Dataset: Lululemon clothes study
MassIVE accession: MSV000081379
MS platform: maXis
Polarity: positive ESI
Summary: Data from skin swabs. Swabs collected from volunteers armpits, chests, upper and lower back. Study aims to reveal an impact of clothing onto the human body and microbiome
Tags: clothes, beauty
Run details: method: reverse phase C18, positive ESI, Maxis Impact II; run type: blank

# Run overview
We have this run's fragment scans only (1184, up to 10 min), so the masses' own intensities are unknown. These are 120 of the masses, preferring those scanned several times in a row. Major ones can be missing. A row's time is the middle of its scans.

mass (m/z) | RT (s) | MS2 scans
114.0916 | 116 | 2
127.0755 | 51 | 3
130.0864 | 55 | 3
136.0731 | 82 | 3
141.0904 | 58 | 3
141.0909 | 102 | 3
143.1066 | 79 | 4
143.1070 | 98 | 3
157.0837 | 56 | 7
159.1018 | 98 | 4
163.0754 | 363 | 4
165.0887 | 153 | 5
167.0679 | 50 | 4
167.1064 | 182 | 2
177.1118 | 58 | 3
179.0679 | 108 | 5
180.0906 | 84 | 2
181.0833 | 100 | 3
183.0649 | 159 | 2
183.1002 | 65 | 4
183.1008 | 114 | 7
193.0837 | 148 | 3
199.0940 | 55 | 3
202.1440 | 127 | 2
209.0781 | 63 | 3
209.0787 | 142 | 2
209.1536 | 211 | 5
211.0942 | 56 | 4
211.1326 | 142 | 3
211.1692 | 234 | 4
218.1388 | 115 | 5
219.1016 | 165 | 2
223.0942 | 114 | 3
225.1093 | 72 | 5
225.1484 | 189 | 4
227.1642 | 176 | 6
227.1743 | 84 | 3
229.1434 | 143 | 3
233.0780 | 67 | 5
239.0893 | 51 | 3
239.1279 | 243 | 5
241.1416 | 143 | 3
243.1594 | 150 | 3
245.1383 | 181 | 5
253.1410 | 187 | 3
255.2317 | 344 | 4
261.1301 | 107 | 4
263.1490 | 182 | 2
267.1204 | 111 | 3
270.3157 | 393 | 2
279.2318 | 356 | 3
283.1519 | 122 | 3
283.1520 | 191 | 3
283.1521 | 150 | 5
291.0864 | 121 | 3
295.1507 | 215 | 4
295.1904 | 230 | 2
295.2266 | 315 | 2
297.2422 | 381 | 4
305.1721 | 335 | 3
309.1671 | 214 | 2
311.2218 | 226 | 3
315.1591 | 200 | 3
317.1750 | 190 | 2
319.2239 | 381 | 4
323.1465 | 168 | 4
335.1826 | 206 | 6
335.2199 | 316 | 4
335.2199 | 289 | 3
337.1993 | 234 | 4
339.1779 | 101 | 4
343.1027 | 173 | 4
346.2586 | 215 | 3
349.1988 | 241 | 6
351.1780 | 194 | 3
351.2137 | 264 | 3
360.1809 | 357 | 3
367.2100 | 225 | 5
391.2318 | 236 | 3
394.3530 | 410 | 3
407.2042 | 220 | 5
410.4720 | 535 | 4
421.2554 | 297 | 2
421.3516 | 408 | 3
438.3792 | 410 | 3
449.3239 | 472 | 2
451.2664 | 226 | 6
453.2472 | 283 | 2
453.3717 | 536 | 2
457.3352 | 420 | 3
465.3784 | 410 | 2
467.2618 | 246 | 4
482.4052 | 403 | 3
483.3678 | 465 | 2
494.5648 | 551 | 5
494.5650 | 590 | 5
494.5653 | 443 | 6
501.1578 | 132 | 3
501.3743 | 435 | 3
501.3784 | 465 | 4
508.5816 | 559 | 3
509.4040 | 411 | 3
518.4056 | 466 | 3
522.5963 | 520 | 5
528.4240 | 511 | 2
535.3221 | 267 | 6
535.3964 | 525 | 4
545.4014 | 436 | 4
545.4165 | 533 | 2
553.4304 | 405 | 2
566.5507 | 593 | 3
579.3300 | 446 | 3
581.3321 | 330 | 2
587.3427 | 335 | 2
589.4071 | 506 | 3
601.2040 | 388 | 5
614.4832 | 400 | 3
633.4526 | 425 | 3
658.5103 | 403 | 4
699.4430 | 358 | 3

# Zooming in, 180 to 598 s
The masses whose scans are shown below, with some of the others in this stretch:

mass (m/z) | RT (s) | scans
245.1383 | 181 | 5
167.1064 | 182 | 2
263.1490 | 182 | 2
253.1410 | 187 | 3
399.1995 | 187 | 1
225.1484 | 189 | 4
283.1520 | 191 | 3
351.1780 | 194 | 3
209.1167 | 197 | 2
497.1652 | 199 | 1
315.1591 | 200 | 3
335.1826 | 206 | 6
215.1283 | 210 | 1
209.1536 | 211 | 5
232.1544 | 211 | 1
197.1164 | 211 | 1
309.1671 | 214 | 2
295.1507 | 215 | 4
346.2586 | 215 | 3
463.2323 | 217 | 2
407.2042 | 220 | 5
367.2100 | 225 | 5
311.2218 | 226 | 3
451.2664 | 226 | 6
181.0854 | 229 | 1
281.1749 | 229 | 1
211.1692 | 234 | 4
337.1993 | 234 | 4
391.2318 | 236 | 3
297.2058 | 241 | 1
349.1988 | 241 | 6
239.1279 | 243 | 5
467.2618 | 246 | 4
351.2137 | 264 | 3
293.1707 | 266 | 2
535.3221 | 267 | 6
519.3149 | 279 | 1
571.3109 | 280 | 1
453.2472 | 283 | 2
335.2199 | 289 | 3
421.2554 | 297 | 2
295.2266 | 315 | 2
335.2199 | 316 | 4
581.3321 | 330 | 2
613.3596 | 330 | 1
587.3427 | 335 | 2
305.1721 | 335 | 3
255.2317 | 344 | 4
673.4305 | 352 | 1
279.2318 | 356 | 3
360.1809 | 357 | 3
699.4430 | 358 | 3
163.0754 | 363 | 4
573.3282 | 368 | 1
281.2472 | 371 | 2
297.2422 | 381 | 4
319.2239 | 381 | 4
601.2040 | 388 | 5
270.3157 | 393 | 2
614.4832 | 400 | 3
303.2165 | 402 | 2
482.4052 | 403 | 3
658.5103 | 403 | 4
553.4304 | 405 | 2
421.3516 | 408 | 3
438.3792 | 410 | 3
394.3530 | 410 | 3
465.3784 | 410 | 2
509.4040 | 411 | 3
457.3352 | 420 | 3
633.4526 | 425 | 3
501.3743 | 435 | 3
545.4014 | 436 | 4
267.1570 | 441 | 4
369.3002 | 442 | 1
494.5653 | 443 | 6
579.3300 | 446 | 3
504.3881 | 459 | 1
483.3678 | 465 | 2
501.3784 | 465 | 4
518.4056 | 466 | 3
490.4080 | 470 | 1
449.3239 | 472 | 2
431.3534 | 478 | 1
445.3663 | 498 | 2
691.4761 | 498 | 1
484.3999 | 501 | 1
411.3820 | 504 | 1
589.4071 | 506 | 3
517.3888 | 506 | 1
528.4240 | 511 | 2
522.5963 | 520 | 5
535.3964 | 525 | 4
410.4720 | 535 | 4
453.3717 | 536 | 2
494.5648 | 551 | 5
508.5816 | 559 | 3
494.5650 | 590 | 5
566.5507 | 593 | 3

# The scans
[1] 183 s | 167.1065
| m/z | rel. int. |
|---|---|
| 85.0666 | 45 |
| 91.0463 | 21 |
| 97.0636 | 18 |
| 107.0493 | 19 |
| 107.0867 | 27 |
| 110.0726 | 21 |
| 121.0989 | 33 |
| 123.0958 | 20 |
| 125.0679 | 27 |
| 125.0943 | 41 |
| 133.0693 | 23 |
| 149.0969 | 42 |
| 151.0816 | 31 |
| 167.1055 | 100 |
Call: Composition C10H15O2+; not identified further. (p = 0.99).
Ranked candidates for C10H14O2 [M+H]+:
C=C(C)C1CC(=O)C2(C)OC2C1: 0.17
5-[(1E,3E)-hexa-1,3-dienyl]oxolan-2-one, CCC=CC=CC1CCC(=O)O1: 0.08
3-Hydroxy-5-isopropenyl-2-methyl-2-cyclohexen-1-one, C=C(C)C1CC(=O)C(C)=C(O)C1: 0.07
none of these: 0.68
Peaks:
85.0666: C5H9O+ loss of C5H6O
97.0636: C6H9O+ loss of C4H6O
107.0493: C7H7O+ loss of C3H8O
107.0867: C8H11+ loss of C2H4O2
125.0943: C8H13O+ loss of C2H2O
149.0969: C10H13O+ loss of H2O
167.1055: precursor

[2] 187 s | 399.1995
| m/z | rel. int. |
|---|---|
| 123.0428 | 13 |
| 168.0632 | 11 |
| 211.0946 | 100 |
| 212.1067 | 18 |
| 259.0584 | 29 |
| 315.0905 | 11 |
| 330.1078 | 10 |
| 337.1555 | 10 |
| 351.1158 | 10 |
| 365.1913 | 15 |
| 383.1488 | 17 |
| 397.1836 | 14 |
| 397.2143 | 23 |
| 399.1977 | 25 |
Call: Composition C18H32NaO8+; not identified further. This ion alone may not settle the call. (p = 0.97)

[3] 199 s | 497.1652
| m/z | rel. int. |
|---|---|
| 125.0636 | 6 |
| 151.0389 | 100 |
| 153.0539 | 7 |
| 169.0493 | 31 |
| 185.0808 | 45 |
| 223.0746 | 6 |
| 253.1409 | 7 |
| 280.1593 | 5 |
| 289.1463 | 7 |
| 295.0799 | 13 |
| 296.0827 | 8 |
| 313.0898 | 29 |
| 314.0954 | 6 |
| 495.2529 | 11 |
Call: Likely formula C23H28O12 ([M+H]+, ion C23H29O12+). (p = 0.95).
Ranked candidates for C23H28O12 [M+H]+:
COc1cc(C(=O)OCC2OC(Oc3cc(OC)c(OC)c(OC)c3)C(O)C(O)C2O)ccc1O: 0.44
none of these: 0.56
Peaks:
151.0389: C8H7O3+
153.0539: C8H9O3+
169.0493: C8H9O4+
185.0808: C9H13O4+
223.0746: C15H11O2+
253.1409: C14H21O4+
289.1463: C17H21O4+
295.0799: C14H15O7+
313.0898: C14H17O8+ loss of C9H12O4

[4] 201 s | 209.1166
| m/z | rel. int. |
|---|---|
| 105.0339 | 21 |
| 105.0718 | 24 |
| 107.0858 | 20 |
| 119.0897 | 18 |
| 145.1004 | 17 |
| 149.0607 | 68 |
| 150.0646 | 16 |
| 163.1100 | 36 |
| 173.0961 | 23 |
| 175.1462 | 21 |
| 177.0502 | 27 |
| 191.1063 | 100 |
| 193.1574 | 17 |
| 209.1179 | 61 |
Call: Composition C12H17O3+; not identified further. (p = 0.98).
Peaks:
105.0339: C7H5O+ loss of C5H12O2
105.0718: C8H9+ loss of C4H8O3
107.0858: C8H11+ loss of C4H6O3
145.1004: C11H13+ loss of CH2O2 + H2O
149.0607: C9H9O2+ loss of C3H8O
163.1100: C11H15O+ loss of CH2O2
173.0961: C12H13O+ loss of 2 H2O
191.1063: C12H15O2+ loss of H2O
209.1179: precursor

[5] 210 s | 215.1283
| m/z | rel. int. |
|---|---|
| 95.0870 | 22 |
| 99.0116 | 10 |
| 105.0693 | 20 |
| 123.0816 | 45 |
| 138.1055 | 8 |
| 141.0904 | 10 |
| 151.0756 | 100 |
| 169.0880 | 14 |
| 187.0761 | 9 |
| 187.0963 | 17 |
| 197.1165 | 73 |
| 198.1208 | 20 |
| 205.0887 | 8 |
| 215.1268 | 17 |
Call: Composition C11H19O4+; not identified further. (p = 0.94).
Peaks:
95.0870: C7H11+ loss of C4H8O4
105.0693: C8H9+
123.0816: C8H11O+ loss of C3H8O3
141.0904: C8H13O2+ loss of C3H6O2
151.0756: C9H11O2+
169.0880: C9H13O3+ loss of C2H6O
187.0963: C9H15O4+ loss of C2H4
197.1165: C11H17O3+ loss of H2O
215.1268: precursor

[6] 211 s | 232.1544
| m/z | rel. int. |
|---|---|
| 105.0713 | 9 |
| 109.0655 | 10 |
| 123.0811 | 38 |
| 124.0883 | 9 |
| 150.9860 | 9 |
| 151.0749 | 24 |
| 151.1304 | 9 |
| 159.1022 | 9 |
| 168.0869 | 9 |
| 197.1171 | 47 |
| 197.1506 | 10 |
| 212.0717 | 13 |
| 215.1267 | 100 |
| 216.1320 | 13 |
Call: Composition C11H22NO4+; not identified further. (p = 0.94).
Peaks:
105.0713: C8H9+
109.0655: C7H9O+
123.0811: C8H11O+
151.0749: C9H11O2+
159.1022: C8H15O3+ loss of C3H7NO
197.1171: C11H17O3+ loss of H2O + NH3
215.1267: C11H19O4+ loss of NH3

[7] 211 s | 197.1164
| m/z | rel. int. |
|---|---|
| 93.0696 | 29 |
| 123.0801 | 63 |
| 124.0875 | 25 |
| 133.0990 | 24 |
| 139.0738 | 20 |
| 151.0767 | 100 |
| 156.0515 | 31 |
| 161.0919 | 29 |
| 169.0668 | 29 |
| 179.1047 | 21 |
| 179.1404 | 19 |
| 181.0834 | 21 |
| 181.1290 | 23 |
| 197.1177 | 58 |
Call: Best ion formula, uncertain: C11H17O3+.

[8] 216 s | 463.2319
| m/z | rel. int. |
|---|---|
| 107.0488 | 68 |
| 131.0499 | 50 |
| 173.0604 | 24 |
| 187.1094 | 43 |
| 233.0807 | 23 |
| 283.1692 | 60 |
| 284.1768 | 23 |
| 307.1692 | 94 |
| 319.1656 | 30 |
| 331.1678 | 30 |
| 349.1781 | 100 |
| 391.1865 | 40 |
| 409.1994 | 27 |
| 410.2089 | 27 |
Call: Likely formula C25H34O8 ([M+H]+, ion C25H35O8+). (p = 0.94).
Ranked candidates for C25H34O8 [M+H]+:
OCC1OC(OC(CCCCc2ccc(O)cc2)CCc2ccc(O)cc2)C(O)C(O)C1O: 0.10
none of these: 0.90
Peaks:
107.0488: C7H7O+
131.0499: C9H7O+
173.0604: C11H9O2+
233.0807: C13H13O4+
283.1692: C19H23O2+ loss of C6H12O6
331.1678: C23H23O2+
349.1781: C23H25O3+
391.1865: C25H27O4+
409.1994: C25H29O5+ loss of 3 H2O

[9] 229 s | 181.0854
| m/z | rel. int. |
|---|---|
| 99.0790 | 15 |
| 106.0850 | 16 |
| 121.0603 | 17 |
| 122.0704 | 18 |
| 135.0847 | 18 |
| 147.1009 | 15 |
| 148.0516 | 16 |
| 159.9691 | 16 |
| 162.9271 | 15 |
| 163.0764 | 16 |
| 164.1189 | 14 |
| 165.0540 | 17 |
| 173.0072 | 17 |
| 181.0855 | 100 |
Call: Likely formula C10H12O3 ([M+H]+, ion C10H13O3+).

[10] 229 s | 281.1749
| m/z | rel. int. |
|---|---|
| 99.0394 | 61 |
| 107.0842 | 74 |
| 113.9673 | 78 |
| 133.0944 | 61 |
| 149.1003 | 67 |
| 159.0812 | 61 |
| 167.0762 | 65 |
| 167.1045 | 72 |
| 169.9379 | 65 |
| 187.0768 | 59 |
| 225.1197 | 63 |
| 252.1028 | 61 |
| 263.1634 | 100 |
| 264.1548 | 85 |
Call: Best ion formula, uncertain: C16H25O4+. Some main peaks are unassigned, so the spectrum may be mixed.

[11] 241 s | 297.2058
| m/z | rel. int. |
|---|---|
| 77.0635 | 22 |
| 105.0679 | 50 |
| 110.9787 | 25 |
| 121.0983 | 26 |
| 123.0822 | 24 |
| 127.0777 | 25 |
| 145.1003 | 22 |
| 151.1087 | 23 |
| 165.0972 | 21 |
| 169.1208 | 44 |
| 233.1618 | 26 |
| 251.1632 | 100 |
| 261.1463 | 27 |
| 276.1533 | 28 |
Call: Mass differences fit C2H6O to 251.1632. Fragments with one fitting formula: 123.0822 C8H11O+. No formula scored well. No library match.

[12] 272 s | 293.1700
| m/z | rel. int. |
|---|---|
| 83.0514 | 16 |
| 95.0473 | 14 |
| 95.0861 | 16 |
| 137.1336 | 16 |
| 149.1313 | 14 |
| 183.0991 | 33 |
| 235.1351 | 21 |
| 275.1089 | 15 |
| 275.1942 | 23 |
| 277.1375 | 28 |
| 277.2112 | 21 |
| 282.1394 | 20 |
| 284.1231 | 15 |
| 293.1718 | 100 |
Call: Best ion formula, uncertain: C15H26NaO4+. This ion alone may not settle the call. Some main peaks are unassigned, so the spectrum may be mixed.

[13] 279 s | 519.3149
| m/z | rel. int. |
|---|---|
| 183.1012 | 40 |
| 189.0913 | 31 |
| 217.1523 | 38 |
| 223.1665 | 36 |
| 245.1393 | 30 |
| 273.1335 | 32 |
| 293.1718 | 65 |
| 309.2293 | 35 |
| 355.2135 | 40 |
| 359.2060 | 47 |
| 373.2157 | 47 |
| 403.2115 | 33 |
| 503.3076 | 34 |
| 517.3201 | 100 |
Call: No formula scored well. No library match.

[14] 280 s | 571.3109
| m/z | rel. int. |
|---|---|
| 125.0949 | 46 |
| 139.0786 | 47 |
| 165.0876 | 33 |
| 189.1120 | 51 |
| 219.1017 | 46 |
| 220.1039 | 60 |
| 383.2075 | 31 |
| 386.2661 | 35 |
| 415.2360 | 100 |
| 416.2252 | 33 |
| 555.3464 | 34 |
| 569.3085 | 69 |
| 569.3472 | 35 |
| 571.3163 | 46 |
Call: No formula scored well. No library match.

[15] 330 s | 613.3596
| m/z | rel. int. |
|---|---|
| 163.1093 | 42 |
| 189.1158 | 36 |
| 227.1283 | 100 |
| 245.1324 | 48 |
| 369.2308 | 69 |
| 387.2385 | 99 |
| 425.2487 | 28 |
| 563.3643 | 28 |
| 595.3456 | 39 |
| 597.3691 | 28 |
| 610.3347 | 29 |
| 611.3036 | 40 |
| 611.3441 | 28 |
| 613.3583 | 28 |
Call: Mass differences fit H2O to 595.3456. Tentative formulas, best first: C33H49N4O7+ 0.10. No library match.

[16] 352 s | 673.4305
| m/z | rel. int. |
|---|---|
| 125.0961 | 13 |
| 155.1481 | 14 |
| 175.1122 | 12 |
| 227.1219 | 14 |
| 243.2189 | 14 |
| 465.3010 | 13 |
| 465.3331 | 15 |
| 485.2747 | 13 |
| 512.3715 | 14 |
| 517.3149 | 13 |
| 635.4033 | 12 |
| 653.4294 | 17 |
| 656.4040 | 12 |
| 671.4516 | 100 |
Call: Mass differences fit NH3 to 656.4040, HF to 653.4294. No formula scored well. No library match.

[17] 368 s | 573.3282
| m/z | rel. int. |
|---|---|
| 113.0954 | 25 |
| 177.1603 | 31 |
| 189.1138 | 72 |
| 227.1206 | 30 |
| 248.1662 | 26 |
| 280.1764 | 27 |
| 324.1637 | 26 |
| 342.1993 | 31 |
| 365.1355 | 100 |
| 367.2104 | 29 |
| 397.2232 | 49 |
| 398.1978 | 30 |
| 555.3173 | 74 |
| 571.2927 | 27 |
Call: Mass differences fit H2O to 555.3173. Tentative formulas, best first: C30H45N4O7+ 0.16. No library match.

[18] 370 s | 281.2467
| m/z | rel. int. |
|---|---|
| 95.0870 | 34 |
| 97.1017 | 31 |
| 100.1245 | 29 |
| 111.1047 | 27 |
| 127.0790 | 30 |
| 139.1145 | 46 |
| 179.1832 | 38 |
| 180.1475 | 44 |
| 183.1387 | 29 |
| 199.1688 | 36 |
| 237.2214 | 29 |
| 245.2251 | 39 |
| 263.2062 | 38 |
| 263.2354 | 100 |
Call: Composition C18H33O2+; not identified further. (p = 0.95).
Peaks:
95.0870: C7H11+ loss of C11H22O2
97.1017: C7H13+ loss of C11H20O2
183.1387: C11H19O2+ loss of C7H14
199.1688: C12H23O2+ loss of C6H10
237.2214: C16H29O+ loss of C2H4O
245.2251: C18H29+ loss of 2 H2O
263.2354: C18H31O+ loss of H2O

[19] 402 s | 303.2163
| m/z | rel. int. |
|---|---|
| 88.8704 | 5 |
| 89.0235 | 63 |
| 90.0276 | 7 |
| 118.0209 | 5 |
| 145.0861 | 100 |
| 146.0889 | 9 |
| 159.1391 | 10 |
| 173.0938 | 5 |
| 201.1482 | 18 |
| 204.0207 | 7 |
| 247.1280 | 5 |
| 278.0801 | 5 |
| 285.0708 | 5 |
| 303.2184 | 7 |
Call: Likely formula C16H30O5 ([M+H]+, ion C16H31O5+). (p = 0.94).
Ranked candidates for C16H30O5 [M+H]+:
dibutyl 2-butoxybutanedioate, CCCCOC(=O)CC(OCCCC)C(=O)OCCCC: 0.50
bis(2-methylpropyl) 2-(2-methylpropoxy)butanedioate, CC(C)COC(=O)CC(OCC(C)C)C(=O)OCC(C)C: 0.15
none of these: 0.35
Peaks:
89.0235: C3H5O3+
145.0861: C7H13O3+ loss of C9H18O2
159.1391: C9H19O2+ loss of C7H12O3
201.1482: C11H21O3+ loss of C5H10O2
303.2184: precursor

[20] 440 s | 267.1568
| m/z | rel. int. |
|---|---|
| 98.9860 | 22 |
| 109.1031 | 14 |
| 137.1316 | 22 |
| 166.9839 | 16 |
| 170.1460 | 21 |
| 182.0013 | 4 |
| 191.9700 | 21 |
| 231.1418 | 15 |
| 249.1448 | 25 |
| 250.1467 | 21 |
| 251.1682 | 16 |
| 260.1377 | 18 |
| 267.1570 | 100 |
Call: Mass differences fit H2O to 249.1448. Fragments with one fitting formula: 109.1031 C8H13+. No formula scored well. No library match.

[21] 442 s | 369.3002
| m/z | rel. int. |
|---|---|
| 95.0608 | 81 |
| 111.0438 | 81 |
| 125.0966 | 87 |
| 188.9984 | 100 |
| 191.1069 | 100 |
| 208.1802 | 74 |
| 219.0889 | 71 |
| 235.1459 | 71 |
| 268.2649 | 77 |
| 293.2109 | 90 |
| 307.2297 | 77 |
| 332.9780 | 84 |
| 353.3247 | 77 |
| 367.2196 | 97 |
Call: Best ion formula, uncertain: C20H42NaO4+. This ion alone may not settle the call. Some main peaks are unassigned, so the spectrum may be mixed.

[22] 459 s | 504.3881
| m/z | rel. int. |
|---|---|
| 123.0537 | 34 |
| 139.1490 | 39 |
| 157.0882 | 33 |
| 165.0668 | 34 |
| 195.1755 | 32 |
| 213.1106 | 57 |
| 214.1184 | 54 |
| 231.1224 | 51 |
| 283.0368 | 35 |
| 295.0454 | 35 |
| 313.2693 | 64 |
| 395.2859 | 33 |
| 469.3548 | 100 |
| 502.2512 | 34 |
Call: Mass differences fit H2O + NH3 to 469.3548. Fragments with one fitting formula: 139.1490 C10H19+. No formula scored well. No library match.

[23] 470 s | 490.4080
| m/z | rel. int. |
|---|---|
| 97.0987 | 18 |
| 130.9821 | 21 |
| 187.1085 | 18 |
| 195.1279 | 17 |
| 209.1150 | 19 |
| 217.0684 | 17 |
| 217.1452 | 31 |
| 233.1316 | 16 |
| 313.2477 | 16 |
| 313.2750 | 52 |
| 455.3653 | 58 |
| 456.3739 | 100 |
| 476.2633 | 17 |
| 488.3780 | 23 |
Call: Composition C27H56NO6+; not identified further. This ion alone may not settle the call.

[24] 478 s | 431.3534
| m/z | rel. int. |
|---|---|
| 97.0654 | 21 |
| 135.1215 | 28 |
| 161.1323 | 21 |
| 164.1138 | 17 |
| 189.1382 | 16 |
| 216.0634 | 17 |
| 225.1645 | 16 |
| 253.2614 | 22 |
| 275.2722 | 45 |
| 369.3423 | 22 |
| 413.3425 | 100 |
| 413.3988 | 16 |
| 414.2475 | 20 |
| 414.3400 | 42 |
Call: Best ion formula, uncertain: C28H47O3+. Some main peaks are unassigned, so the spectrum may be mixed.

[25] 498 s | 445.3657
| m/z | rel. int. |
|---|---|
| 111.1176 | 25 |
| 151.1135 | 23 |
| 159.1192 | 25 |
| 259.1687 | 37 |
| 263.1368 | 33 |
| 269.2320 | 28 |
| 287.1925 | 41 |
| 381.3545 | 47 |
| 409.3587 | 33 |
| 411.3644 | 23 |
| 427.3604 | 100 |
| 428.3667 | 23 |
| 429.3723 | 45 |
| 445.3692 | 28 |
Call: Best ion formula, uncertain: C29H49O3+. Some main peaks are unassigned, so the spectrum may be mixed.

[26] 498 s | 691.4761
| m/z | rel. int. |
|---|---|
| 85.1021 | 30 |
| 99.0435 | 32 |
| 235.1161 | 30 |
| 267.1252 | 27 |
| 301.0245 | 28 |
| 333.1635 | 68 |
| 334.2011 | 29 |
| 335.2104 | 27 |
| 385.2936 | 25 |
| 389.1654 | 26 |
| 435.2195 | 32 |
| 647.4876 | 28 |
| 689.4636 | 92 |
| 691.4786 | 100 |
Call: Mass differences fit CO2 to 647.4876. Fragments with one fitting formula: 85.1021 C6H13+. No formula scored well. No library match.

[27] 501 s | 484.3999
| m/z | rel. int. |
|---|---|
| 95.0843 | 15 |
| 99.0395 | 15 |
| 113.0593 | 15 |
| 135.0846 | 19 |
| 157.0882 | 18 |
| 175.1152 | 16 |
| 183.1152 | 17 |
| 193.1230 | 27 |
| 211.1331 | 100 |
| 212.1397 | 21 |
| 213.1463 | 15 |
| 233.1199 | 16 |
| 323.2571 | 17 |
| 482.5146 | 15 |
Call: Best ion formula, uncertain: C28H54NO5+. (p = 0.58).
Peaks:
95.0843: C7H11+
113.0593: C6H9O2+
183.1152: C14H15+
193.1230: C12H17O2+
211.1331: C12H19O3+
213.1463: C12H21O3+
323.2571: C20H35O3+ loss of C8H19NO2

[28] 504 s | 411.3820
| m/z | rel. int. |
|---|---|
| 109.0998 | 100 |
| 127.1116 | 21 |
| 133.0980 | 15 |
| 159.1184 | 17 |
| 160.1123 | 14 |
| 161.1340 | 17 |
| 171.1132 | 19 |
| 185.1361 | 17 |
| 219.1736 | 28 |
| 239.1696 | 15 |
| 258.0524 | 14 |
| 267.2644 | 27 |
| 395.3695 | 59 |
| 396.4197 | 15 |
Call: Best ion formula, uncertain: C26H51O3+. This ion alone may not settle the call. Some main peaks are unassigned, so the spectrum may be mixed.

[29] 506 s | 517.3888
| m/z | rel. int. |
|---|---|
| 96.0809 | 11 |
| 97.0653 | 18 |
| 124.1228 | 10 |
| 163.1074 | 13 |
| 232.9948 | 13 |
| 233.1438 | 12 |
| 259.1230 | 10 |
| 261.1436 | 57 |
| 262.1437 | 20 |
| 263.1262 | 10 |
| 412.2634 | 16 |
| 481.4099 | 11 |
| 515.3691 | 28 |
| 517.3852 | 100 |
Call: Mass differences fit HCl to 481.4099. No formula scored well. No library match.

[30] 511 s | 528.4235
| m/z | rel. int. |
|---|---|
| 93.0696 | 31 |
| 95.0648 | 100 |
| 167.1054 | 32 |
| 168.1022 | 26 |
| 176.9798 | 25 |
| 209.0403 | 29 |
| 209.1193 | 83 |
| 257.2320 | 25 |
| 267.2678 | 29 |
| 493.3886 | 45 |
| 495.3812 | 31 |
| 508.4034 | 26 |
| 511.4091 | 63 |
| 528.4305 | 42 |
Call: Mass differences fit H2O + NH3 to 493.3886. No formula scored well. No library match.

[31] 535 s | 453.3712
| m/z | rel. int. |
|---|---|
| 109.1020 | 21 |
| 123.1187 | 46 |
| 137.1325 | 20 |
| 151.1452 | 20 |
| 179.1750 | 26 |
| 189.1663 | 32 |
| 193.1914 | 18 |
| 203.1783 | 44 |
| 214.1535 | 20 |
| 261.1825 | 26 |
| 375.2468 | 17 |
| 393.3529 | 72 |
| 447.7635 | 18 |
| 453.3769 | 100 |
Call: Best ion formula, uncertain: C31H49O2+.

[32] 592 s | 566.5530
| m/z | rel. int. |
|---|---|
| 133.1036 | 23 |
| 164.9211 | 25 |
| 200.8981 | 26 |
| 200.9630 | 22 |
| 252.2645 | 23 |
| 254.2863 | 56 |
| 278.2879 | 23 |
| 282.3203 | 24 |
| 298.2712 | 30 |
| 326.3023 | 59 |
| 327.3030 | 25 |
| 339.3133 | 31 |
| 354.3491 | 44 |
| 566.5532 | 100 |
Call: Tentative formulas, best first: C36H72NO3+ 0.26. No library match.

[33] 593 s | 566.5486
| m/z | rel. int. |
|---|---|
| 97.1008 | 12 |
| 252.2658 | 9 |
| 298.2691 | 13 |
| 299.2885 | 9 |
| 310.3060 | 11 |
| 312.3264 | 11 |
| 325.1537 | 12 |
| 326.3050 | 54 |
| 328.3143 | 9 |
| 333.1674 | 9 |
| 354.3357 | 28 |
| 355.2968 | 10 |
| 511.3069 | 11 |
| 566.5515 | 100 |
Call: Best ion formula, uncertain: C36H72NO3+.

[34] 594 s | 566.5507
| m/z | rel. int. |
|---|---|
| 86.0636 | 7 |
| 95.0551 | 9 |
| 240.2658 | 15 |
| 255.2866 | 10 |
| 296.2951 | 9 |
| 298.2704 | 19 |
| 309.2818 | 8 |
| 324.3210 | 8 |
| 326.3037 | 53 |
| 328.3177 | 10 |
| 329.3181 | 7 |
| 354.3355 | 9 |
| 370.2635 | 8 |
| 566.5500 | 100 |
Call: Best ion formula, uncertain: C36H72NO3+.

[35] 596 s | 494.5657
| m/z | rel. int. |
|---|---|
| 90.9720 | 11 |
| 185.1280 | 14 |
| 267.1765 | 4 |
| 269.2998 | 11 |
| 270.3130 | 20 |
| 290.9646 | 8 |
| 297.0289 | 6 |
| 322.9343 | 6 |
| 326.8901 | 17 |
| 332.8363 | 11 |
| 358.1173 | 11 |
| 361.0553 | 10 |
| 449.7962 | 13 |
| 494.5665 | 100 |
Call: Best ion formula, uncertain: C34H72N+. A better scan would help confirm this.

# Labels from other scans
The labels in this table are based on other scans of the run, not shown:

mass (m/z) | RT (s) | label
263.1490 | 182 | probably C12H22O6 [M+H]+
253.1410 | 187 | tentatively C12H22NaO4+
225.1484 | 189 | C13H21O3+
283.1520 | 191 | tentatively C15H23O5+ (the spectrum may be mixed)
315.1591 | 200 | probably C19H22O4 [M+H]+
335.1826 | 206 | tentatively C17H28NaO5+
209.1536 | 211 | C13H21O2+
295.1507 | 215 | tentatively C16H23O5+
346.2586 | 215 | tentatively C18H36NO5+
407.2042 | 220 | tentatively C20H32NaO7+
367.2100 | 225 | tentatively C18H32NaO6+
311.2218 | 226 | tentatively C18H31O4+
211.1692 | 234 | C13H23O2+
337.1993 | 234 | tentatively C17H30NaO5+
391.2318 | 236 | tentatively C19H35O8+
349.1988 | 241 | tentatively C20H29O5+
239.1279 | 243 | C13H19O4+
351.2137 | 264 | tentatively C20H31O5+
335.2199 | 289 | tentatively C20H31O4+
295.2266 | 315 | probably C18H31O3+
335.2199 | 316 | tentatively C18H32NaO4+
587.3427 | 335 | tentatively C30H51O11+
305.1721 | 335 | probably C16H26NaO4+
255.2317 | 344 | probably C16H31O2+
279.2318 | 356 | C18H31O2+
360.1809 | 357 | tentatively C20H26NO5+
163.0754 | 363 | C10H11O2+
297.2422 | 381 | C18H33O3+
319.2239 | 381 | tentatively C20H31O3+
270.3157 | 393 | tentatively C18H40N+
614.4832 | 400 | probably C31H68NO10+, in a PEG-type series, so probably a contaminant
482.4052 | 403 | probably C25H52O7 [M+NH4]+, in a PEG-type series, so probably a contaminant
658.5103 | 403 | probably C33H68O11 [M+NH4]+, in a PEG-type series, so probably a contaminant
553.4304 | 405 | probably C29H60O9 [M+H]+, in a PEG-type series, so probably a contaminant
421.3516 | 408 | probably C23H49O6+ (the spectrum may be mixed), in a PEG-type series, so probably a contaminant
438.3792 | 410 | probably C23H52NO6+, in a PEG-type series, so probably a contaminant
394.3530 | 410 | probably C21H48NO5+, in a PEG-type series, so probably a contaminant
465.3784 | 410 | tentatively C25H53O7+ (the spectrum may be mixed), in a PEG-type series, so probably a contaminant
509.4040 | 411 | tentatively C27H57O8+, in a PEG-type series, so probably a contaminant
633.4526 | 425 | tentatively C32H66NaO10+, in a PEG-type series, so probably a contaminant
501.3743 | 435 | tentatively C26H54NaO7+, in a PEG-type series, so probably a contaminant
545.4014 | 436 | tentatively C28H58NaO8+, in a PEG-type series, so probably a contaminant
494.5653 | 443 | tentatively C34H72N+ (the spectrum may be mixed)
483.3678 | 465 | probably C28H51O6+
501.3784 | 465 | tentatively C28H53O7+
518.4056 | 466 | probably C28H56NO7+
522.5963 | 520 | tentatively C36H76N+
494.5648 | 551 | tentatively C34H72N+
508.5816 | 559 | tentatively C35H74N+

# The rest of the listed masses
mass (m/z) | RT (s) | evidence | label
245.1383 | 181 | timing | probably [M+H-H2O]+ of the molecule that gives 263.1490 (C12H22O6)
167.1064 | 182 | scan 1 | C10H15O2+
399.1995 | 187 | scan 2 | probably C18H32NaO8+
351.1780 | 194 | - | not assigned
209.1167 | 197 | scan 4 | C12H17O3+
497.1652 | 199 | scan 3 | probably C23H28O12 [M+H]+
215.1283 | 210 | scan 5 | C11H19O4+
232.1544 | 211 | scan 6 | C11H22NO4+
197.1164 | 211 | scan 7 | tentatively C11H17O3+
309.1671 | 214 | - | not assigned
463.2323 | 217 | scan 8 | probably C25H34O8 [M+H]+
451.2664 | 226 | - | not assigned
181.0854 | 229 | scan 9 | probably C10H12O3 [M+H]+
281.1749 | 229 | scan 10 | tentatively C16H25O4+ (the spectrum may be mixed)
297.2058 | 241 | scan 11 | not assigned
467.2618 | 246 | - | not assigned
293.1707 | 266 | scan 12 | tentatively C15H26NaO4+ (the spectrum may be mixed)
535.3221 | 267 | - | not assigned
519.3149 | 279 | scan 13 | not assigned
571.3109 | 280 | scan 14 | not assigned
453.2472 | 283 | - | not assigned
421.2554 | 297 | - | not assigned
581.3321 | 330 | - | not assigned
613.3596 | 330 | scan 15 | not assigned
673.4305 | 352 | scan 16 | not assigned
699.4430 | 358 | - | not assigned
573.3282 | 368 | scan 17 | not assigned
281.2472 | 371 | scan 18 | C18H33O2+
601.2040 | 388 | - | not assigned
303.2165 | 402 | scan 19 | probably C16H30O5 [M+H]+
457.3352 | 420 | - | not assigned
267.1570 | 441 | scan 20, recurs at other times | not assigned (perhaps background, or a peak's tail)
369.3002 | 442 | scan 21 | tentatively C20H42NaO4+ (the spectrum may be mixed), in a PEG-type series, so probably a contaminant
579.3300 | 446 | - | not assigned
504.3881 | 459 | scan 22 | not assigned
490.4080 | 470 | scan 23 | probably C27H56NO6+
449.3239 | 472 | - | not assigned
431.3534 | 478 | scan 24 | tentatively C28H47O3+ (the spectrum may be mixed)
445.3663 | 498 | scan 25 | tentatively C29H49O3+ (the spectrum may be mixed)
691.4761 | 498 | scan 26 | not assigned
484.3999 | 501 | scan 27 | tentatively C28H54NO5+
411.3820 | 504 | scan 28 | tentatively C26H51O3+ (the spectrum may be mixed)
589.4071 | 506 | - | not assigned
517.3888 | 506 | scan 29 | not assigned
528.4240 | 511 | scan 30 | not assigned
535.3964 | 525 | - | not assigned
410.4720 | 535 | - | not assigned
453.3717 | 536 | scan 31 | tentatively C31H49O2+
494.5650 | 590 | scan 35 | tentatively C34H72N+
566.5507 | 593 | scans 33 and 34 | tentatively C36H72NO3+

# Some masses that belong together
- At 182 s, 2 masses probably come from one molecule, C12H22O6: 263.1490 [M+H]+ and 245.1383 [M+H-H2O]+.